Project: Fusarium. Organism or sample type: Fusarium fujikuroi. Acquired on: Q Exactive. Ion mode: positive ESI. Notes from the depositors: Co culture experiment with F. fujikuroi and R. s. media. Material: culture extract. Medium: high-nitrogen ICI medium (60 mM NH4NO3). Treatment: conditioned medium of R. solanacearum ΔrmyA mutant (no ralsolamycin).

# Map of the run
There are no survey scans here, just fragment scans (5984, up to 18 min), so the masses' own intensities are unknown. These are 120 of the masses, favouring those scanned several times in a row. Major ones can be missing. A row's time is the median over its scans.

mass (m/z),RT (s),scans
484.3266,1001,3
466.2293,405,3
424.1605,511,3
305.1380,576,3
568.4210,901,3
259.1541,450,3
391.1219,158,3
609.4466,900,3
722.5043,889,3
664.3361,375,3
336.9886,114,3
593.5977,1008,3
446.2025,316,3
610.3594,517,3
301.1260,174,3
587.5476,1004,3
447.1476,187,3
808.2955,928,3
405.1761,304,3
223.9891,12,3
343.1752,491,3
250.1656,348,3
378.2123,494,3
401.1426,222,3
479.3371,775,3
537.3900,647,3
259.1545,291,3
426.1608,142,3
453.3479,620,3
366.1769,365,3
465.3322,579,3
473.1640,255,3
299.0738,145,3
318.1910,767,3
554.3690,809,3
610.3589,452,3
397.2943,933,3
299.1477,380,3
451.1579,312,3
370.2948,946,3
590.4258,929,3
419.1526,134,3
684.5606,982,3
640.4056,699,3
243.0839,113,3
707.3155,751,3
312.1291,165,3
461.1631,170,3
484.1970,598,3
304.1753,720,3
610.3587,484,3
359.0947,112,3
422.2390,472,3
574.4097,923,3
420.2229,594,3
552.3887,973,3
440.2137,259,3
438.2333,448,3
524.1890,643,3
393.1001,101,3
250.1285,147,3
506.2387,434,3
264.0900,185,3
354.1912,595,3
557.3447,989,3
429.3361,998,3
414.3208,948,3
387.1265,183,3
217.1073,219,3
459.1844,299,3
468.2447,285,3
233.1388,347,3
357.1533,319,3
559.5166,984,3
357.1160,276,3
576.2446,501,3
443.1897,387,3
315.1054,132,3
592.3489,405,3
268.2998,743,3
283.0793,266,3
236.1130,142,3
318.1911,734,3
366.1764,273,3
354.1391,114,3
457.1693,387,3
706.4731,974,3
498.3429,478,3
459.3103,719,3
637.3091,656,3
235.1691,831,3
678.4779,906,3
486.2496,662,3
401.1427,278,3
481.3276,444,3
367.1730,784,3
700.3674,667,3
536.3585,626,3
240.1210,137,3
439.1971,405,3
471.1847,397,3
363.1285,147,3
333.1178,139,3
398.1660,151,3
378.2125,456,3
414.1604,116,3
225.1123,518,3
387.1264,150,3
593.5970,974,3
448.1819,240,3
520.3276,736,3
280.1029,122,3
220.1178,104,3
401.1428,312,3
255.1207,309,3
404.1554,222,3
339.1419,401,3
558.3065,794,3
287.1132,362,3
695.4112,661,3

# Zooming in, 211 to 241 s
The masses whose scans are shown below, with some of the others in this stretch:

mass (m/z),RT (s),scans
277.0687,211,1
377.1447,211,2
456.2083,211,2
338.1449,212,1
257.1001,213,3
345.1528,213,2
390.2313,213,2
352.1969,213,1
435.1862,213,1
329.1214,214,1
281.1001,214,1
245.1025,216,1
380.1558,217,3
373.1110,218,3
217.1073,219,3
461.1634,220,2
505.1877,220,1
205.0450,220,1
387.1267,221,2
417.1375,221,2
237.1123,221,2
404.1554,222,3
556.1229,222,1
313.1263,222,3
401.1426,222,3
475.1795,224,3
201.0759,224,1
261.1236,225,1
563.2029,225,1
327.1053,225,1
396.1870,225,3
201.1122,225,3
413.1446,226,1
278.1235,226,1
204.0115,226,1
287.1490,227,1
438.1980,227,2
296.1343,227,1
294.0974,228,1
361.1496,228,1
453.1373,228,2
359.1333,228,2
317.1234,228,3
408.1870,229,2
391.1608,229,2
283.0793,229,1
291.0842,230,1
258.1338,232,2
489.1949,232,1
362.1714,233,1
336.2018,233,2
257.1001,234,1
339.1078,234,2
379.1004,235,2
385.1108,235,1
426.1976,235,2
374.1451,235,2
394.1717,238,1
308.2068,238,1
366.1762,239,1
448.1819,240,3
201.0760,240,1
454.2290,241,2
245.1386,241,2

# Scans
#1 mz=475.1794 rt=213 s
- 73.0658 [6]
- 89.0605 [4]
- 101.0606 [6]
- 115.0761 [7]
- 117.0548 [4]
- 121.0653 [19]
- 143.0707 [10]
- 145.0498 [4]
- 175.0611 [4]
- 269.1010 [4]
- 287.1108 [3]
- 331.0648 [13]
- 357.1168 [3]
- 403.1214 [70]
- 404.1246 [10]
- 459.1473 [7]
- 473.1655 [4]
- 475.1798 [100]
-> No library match. Formula: undetermined. Fragments with one fitting formula: 117.0548 C5H9O3+, 115.0761 C6H11O2+, 101.0606 C5H9O2+, 89.0605 C4H9O2+, 73.0658 C4H9O+.

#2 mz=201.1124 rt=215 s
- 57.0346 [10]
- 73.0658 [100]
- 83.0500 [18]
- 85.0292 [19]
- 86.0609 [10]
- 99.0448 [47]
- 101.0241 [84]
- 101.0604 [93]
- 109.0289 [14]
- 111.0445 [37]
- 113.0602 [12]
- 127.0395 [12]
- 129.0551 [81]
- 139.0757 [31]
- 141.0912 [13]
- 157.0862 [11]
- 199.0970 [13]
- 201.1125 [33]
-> The ion is C10H17O4+. Confidence 0.97.
Annotated peaks:
- 57.0346 C3H5O+
- 73.0658 C4H9O+
- 83.0500 C5H7O+
- 85.0292 C4H5O2+
- 99.0448 C5H7O2+
- 101.0241 C4H5O3+
- 101.0604 C5H9O2+
- 109.0289 C6H5O2+
- 111.0445 C6H7O2+
- 113.0602 C6H9O2+
- 127.0395 C6H7O3+
- 129.0551 C6H9O3+
- 139.0757 C8H11O2+
- 141.0912 C8H13O2+
- 157.0862 C8H13O3+
- 201.1125 C10H17O4+ precursor

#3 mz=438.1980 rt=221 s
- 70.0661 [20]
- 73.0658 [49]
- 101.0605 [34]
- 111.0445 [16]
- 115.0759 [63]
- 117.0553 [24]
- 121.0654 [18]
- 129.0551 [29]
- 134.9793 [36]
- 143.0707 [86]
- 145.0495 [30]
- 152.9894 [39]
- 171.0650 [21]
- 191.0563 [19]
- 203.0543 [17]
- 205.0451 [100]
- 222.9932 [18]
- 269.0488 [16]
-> Ion formula probably C18H32NO11+. Another ion of the same compound would help confirm this. Confidence 0.65.
Annotated peaks:
- 70.0661 C4H8N+
- 73.0658 C4H9O+
- 101.0605 C5H9O2+
- 111.0445 C6H7O2+
- 115.0759 C6H11O2+
- 117.0553 C5H9O3+
- 121.0654 C8H9O+
- 129.0551 C6H9O3+
- 145.0495 C6H9O4+
- 171.0650 C8H11O4+
- 191.0563 C7H11O6+

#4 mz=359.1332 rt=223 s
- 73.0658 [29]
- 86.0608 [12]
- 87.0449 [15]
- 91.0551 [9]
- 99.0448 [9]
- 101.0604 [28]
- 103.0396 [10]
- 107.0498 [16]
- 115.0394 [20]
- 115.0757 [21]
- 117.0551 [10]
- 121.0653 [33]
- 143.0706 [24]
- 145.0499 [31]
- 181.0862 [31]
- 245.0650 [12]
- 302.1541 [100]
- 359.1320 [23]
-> Ion formula probably C16H23O9+. A better scan would help confirm this. Confidence 0.69.
Annotated peaks:
- 73.0658 C4H9O+
- 87.0449 C4H7O2+
- 91.0551 C7H7+
- 99.0448 C5H7O2+
- 101.0604 C5H9O2+
- 103.0396 C4H7O3+
- 107.0498 C7H7O+
- 115.0394 C5H7O3+
- 115.0757 C6H11O2+
- 117.0551 C5H9O3+
- 121.0653 C8H9O+
- 145.0499 C6H9O4+
- 181.0862 C10H13O3+
- 245.0650 C10H13O7+
- 359.1320 C16H23O9+ precursor

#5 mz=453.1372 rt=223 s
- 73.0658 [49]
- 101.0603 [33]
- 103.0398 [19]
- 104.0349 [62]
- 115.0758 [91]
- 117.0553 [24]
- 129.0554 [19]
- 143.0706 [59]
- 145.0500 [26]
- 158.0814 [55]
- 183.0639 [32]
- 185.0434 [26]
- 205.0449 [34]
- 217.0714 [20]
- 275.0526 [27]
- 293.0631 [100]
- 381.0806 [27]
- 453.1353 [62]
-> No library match. Formula: undetermined. Fragments with one fitting formula: 129.0554 C6H9O3+, 117.0553 C5H9O3+, 104.0349 C3H6NO3+, 103.0398 C4H7O3+, 101.0603 C5H9O2+, 73.0658 C4H9O+.

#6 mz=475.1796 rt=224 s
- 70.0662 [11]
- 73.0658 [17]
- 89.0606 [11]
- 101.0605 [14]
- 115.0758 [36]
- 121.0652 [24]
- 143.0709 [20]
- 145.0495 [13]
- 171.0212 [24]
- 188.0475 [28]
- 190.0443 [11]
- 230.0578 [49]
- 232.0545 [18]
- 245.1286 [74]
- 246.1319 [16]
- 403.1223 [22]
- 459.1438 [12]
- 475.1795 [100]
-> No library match. Formula: undetermined. Fragments with one fitting formula: 101.0605 C5H9O2+, 89.0606 C4H9O2+, 73.0658 C4H9O+, 70.0662 C4H8N+. Often a marker: 89.0606 (polyethylene glycol unit); isomers are possible.

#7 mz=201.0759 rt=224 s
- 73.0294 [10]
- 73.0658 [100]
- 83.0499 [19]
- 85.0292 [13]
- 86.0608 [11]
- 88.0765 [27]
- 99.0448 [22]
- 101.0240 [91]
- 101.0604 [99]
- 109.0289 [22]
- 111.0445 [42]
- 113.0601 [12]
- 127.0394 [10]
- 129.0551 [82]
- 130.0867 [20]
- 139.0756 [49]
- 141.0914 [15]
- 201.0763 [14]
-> Ion formula probably C9H13O5+. Confidence 0.82.
Annotated peaks:
- 73.0294 C3H5O2+
- 73.0658 C4H9O+
- 83.0499 C5H7O+
- 85.0292 C4H5O2+
- 99.0448 C5H7O2+
- 101.0240 C4H5O3+
- 101.0604 C5H9O2+
- 109.0289 C6H5O2+
- 111.0445 C6H7O2+
- 113.0601 C6H9O2+
- 127.0394 C6H7O3+
- 129.0551 C6H9O3+
- 139.0756 C8H11O2+
- 201.0763 C9H13O5+ precursor

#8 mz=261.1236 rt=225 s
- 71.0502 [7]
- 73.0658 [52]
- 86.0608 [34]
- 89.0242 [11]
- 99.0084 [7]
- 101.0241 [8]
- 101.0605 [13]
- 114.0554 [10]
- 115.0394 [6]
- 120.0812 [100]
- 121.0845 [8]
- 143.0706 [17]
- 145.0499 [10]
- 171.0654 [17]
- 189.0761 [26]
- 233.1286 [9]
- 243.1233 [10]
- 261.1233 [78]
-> Ion formula probably C14H17N2O3+. Confidence 0.81. Class: Carboxylic acids and derivatives.
Annotated peaks:
- 71.0502 C4H7O+
- 73.0658 C4H9O+
- 86.0608 C4H8NO+
- 89.0242 C3H5O3+
- 99.0084 C4H3O3+
- 101.0241 C4H5O3+
- 101.0605 C5H9O2+
- 114.0554 C5H8NO2+
- 115.0394 C5H7O3+
- 120.0812 C8H10N+
- 233.1286 C13H17N2O2+
- 261.1233 C14H17N2O3+ precursor

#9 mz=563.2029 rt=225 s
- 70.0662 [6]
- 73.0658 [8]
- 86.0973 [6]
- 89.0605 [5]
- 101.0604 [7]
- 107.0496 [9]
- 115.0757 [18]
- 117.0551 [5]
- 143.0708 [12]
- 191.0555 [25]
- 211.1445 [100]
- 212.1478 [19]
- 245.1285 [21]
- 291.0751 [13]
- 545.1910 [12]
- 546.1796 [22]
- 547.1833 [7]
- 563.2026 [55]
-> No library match. Ranked ion formulas (unconfirmed): C30H31N2O9+, score 0.53; C22H35N4O11S+, score 0.08. If right, neutral C30H30N2O9, [M+H]+. If C30H31N2O9+: assigned ions: 546.1796 C30H28NO9+, 545.1910 C30H29N2O8+, 245.1285 C14H17N2O2+, 211.1445 C11H19N2O2+, 191.0555 C7H11O6+, 117.0551 C5H9O3+, 115.0757 C6H11O2+, 107.0496 C7H7O+, 101.0604 C5H9O2+, 89.0605 C4H9O2+, 86.0973 C5H12N+, 73.0658 C4H9O+, 70.0662 C4H8N+. Neutral losses: NH3 to 546.1796.

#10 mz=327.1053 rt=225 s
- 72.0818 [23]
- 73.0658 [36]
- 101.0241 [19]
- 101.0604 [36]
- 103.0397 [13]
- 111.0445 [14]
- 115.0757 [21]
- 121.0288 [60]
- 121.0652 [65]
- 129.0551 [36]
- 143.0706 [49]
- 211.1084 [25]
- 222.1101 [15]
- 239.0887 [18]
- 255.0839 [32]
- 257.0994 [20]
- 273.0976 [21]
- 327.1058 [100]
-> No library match. Formula: undetermined. Fragments with one fitting formula: 103.0397 C4H7O3+, 101.0604 C5H9O2+, 101.0241 C4H5O3+, 73.0658 C4H9O+, 72.0818 C4H10N+.

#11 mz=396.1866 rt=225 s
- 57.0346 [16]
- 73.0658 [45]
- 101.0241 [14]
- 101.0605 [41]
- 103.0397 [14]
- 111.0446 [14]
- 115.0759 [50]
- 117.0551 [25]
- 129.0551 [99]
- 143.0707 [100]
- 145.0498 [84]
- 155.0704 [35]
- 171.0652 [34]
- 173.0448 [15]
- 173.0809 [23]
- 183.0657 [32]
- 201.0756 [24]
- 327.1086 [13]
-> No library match. Formula: undetermined. Fragments with one fitting formula: 117.0551 C5H9O3+, 103.0397 C4H7O3+, 101.0605 C5H9O2+, 101.0241 C4H5O3+, 73.0658 C4H9O+, 57.0346 C3H5O+.

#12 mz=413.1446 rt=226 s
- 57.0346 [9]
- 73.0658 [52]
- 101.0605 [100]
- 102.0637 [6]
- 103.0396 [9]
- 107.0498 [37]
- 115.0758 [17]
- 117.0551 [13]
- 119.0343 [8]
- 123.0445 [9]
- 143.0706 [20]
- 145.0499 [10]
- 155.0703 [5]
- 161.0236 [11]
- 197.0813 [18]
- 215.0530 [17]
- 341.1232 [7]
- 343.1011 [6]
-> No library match. Ranked ion formulas (unconfirmed): C19H25O10+, score 0.75. If right, neutral C19H24O10, [M+H]+. If C19H25O10+: fragment formulas: 341.1232 C16H21O8+, 197.0813 C10H13O4+, 161.0236 C9H5O3+, 155.0703 C8H11O3+, 145.0499 C6H9O4+, 123.0445 C7H7O2+, 119.0343 C4H7O4+, 117.0551 C5H9O3+, 115.0758 C6H11O2+, 107.0498 C7H7O+, 103.0396 C4H7O3+, 101.0605 C5H9O2+, 73.0658 C4H9O+, 57.0346 C3H5O+.

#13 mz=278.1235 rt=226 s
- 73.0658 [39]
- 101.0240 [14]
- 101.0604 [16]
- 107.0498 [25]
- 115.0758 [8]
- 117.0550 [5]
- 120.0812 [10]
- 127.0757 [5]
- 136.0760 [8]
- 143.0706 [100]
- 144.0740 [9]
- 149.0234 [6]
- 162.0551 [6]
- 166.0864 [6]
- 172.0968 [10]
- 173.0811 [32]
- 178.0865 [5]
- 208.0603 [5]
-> Ion formula probably C11H20NO7+. Confidence 0.72.
Annotated peaks:
- 73.0658 C4H9O+
- 101.0240 C4H5O3+
- 101.0604 C5H9O2+
- 107.0498 C7H7O+
- 115.0758 C6H11O2+
- 117.0550 C5H9O3+
- 127.0757 C7H11O2+
- 149.0234 C8H5O3+
- 162.0551 C9H8NO2+
- 166.0864 C9H12NO2+
- 172.0968 C8H14NO3+
- 173.0811 C8H13O4+
- 178.0865 C10H12NO2+
- 208.0603 C10H10NO4+

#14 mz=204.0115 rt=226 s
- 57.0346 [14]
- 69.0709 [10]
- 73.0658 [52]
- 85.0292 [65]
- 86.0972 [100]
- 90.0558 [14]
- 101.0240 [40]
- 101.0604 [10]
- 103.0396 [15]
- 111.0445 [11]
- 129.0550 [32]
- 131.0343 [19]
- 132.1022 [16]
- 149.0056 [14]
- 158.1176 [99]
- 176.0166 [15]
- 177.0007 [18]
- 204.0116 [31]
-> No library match. Formula: undetermined. Neutral losses: HCN to 177.0007, CO to 176.0166.

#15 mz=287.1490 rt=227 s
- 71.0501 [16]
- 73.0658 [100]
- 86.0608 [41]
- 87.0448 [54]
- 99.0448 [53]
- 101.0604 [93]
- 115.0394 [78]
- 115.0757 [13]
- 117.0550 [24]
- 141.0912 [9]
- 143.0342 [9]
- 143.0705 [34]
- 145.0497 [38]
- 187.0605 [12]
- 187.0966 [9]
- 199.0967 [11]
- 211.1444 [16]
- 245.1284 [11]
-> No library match. Formula: undetermined. Fragments with one fitting formula: 117.0550 C5H9O3+, 115.0394 C5H7O3+, 101.0604 C5H9O2+, 99.0448 C5H7O2+, 87.0448 C4H7O2+, 86.0608 C4H8NO+, 73.0658 C4H9O+, 71.0501 C4H7O+.

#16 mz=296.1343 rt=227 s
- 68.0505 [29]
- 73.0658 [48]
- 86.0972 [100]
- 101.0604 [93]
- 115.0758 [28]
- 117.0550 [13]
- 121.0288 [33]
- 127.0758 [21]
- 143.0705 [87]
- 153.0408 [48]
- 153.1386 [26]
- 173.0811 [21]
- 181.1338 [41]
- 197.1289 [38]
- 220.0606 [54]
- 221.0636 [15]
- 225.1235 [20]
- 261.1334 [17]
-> Ion formula probably C11H22NO8+. Another ion of the same compound would help confirm this. Confidence 0.64.
Annotated peaks:
- 68.0505 C4H6N+
- 73.0658 C4H9O+
- 86.0972 C5H12N+
- 101.0604 C5H9O2+
- 115.0758 C6H11O2+
- 117.0550 C5H9O3+
- 121.0288 C7H5O2+
- 127.0758 C7H11O2+
- 153.0408 C4H9O6+
- 173.0811 C8H13O4+

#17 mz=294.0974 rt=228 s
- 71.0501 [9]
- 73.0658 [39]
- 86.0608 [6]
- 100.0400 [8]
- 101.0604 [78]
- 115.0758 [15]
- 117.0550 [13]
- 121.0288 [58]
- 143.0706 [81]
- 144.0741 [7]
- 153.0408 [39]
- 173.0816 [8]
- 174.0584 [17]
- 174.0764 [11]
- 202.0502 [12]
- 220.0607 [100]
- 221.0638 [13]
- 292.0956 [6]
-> Ion formula probably C14H16NO6+. Confidence 0.62.
Annotated peaks:
- 71.0501 C4H7O+
- 73.0658 C4H9O+
- 86.0608 C4H8NO+
- 100.0400 C4H6NO2+
- 101.0604 C5H9O2+
- 115.0758 C6H11O2+
- 117.0550 C5H9O3+
- 121.0288 C7H5O2+
- 153.0408 C4H9O6+
- 173.0816 C8H13O4+
- 174.0764 C7H12NO4+
- 202.0502 C11H8NO3+
- 220.0607 C11H10NO4+

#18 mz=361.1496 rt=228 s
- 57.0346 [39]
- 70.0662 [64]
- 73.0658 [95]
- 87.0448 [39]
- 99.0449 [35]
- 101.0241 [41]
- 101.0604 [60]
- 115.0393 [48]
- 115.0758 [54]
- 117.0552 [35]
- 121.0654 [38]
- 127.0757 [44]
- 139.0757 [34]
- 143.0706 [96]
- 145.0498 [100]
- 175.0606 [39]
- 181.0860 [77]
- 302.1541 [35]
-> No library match. Formula: undetermined. Neutral losses: C6H12O6 to 181.0860. Fragments with one fitting formula: 117.0552 C5H9O3+, 115.0393 C5H7O3+, 101.0604 C5H9O2+, 101.0241 C4H5O3+, 99.0449 C5H7O2+, 87.0448 C4H7O2+, 73.0658 C4H9O+, 70.0662 C4H8N+, 57.0346 C3H5O+. Often a marker: 70.0662 (proline immonium); isomers are possible.

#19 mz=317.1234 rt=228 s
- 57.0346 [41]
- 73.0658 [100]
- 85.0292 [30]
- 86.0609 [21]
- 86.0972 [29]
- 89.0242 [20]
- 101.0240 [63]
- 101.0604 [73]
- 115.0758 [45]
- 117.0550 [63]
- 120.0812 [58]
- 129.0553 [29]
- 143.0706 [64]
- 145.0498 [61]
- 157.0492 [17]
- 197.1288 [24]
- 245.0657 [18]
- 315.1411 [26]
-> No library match. Formula: undetermined. Fragments with one fitting formula: 120.0812 C8H10N+, 117.0550 C5H9O3+, 101.0604 C5H9O2+, 101.0240 C4H5O3+, 89.0242 C3H5O3+, 86.0972 C5H12N+, 86.0609 C4H8NO+, 85.0292 C4H5O2+, 73.0658 C4H9O+, 57.0346 C3H5O+. Often a marker: 120.0812 (phenylalanine immonium), 86.0972 (leucine or isoleucine immonium); isomers are possible.

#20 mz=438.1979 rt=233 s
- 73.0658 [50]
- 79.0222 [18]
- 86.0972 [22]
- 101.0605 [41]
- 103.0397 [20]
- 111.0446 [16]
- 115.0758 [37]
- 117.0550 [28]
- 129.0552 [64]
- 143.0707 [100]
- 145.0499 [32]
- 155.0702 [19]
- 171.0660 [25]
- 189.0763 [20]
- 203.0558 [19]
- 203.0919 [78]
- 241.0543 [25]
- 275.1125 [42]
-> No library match. Ranked ion formulas (unconfirmed): C18H32NO11+, score 0.53. If C18H32NO11+: assigned ions: 275.1125 C12H19O7+, 203.0919 C9H15O5+, 203.0558 C8H11O6+, 189.0763 C8H13O5+, 171.0660 C8H11O4+, 155.0702 C8H11O3+, 145.0499 C6H9O4+, 129.0552 C6H9O3+, 117.0550 C5H9O3+, 115.0758 C6H11O2+, 111.0446 C6H7O2+, 103.0397 C4H7O3+, 101.0605 C5H9O2+, 73.0658 C4H9O+.

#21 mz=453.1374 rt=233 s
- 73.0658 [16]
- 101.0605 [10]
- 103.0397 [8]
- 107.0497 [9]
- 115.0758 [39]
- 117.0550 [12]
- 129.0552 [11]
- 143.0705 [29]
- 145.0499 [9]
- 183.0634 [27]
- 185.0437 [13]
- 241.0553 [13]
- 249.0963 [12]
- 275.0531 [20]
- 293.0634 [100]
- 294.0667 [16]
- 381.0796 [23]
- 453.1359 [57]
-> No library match. Ranked ion formulas (unconfirmed): C19H26NaO11+, score 0.28; C15H26N4O10P+, score 0.09. Fragments with one fitting formula: 117.0550 C5H9O3+, 103.0397 C4H7O3+, 101.0605 C5H9O2+, 73.0658 C4H9O+.

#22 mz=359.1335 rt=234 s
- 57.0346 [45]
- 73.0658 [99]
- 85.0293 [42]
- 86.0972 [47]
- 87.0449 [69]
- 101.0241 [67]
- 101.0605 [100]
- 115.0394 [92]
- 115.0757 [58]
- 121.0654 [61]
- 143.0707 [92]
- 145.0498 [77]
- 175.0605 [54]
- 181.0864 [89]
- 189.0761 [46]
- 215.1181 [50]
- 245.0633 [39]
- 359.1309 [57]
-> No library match. Formula: undetermined. Fragments with one fitting formula: 115.0394 C5H7O3+, 101.0605 C5H9O2+, 101.0241 C4H5O3+, 87.0449 C4H7O2+, 86.0972 C5H12N+, 85.0293 C4H5O2+, 73.0658 C4H9O+, 57.0346 C3H5O+. Often a marker: 86.0972 (leucine or isoleucine immonium); isomers are possible.

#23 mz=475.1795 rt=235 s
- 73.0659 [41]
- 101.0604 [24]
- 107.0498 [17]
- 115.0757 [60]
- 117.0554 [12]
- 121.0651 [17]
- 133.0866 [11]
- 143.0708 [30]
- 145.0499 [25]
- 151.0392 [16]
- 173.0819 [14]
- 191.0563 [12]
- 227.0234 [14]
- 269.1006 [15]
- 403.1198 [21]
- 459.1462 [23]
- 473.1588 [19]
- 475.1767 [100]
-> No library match. Formula: undetermined. Fragments with one fitting formula: 117.0554 C5H9O3+, 107.0498 C7H7O+, 101.0604 C5H9O2+, 73.0659 C4H9O+.

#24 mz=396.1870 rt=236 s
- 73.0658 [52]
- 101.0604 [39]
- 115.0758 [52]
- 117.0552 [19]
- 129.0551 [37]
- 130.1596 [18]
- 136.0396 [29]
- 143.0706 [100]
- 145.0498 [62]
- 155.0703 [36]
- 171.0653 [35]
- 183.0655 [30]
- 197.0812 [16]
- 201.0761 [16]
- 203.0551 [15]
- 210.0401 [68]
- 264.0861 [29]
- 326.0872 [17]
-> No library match. Formula: undetermined. Fragments with one fitting formula: 130.1596 C8H20N+, 117.0552 C5H9O3+, 101.0604 C5H9O2+, 73.0658 C4H9O+.

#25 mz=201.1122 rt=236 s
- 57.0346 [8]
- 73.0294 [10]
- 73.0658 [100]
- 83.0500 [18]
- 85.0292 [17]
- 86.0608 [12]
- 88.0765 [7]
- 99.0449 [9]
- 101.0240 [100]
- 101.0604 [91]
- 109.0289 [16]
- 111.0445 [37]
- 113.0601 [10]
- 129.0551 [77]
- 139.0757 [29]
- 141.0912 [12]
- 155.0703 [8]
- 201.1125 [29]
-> The ion is C10H17O4+. Confidence 0.97.
Annotated peaks:
- 57.0346 C3H5O+
- 73.0294 C3H5O2+
- 73.0658 C4H9O+
- 83.0500 C5H7O+
- 85.0292 C4H5O2+
- 99.0449 C5H7O2+
- 101.0240 C4H5O3+
- 101.0604 C5H9O2+
- 109.0289 C6H5O2+
- 111.0445 C6H7O2+
- 113.0601 C6H9O2+
- 129.0551 C6H9O3+
- 139.0757 C8H11O2+
- 141.0912 C8H13O2+
- 155.0703 C8H11O3+
- 201.1125 C10H17O4+ precursor

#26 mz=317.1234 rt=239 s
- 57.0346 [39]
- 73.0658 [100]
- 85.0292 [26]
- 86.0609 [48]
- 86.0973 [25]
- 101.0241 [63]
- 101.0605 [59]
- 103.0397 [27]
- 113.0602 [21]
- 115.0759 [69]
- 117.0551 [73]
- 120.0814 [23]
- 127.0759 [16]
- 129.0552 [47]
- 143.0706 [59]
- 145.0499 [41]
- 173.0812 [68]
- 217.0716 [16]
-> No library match. Ranked ion formulas (unconfirmed): C15H17N4O4+, score 0.09. Fragments with one fitting formula: 120.0814 C8H10N+, 117.0551 C5H9O3+, 103.0397 C4H7O3+, 101.0605 C5H9O2+, 101.0241 C4H5O3+, 86.0973 C5H12N+, 86.0609 C4H8NO+, 85.0292 C4H5O2+, 73.0658 C4H9O+, 57.0346 C3H5O+. Often a marker: 120.0814 (phenylalanine immonium), 86.0973 (leucine or isoleucine immonium); isomers are possible.

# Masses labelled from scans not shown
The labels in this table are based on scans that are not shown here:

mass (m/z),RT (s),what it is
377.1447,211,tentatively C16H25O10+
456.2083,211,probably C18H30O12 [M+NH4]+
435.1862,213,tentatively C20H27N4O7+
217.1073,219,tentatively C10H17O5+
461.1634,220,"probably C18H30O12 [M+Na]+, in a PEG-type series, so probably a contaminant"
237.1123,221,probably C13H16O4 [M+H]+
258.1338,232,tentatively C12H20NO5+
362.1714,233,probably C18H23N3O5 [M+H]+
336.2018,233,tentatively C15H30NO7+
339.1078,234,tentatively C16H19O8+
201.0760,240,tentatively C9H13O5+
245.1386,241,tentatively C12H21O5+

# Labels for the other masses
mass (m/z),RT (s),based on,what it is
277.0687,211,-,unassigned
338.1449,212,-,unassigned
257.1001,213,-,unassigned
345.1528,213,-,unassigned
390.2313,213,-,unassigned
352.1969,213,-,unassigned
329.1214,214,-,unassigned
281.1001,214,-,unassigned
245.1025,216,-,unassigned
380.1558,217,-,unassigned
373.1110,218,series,"probably an ethoxylated polymer, in a series 44.026 Da apart in neutral mass"
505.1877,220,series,"probably an ethoxylated polymer, in a series 44.026 Da apart in neutral mass"
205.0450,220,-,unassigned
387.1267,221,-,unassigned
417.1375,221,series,"probably an ethoxylated polymer, in a series 44.026 Da apart in neutral mass"
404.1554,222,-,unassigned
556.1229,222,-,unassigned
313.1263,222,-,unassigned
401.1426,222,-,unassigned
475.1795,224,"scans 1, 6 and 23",unassigned
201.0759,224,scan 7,tentatively C9H13O5+
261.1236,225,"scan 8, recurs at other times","tentatively C14H17N2O3+ (perhaps background, or a peak's tail)"
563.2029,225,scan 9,unassigned
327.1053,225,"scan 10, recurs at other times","unassigned (perhaps background, or a peak's tail)"
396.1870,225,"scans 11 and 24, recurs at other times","unassigned (perhaps background, or a peak's tail)"
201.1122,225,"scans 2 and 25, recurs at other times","C10H17O4+ (perhaps background, or a peak's tail)"
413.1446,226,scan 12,unassigned
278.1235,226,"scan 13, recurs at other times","tentatively C11H20NO7+ (perhaps background, or a peak's tail)"
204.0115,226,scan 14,unassigned
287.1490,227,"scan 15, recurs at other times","unassigned (perhaps background, or a peak's tail)"
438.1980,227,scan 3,tentatively C18H32NO11+
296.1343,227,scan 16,tentatively C11H22NO8+
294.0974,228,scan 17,tentatively C14H16NO6+
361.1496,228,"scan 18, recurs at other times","unassigned (perhaps background, or a peak's tail)"
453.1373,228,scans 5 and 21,unassigned
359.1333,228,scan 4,tentatively C16H23O9+
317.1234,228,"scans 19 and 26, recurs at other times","unassigned (perhaps background, or a peak's tail)"
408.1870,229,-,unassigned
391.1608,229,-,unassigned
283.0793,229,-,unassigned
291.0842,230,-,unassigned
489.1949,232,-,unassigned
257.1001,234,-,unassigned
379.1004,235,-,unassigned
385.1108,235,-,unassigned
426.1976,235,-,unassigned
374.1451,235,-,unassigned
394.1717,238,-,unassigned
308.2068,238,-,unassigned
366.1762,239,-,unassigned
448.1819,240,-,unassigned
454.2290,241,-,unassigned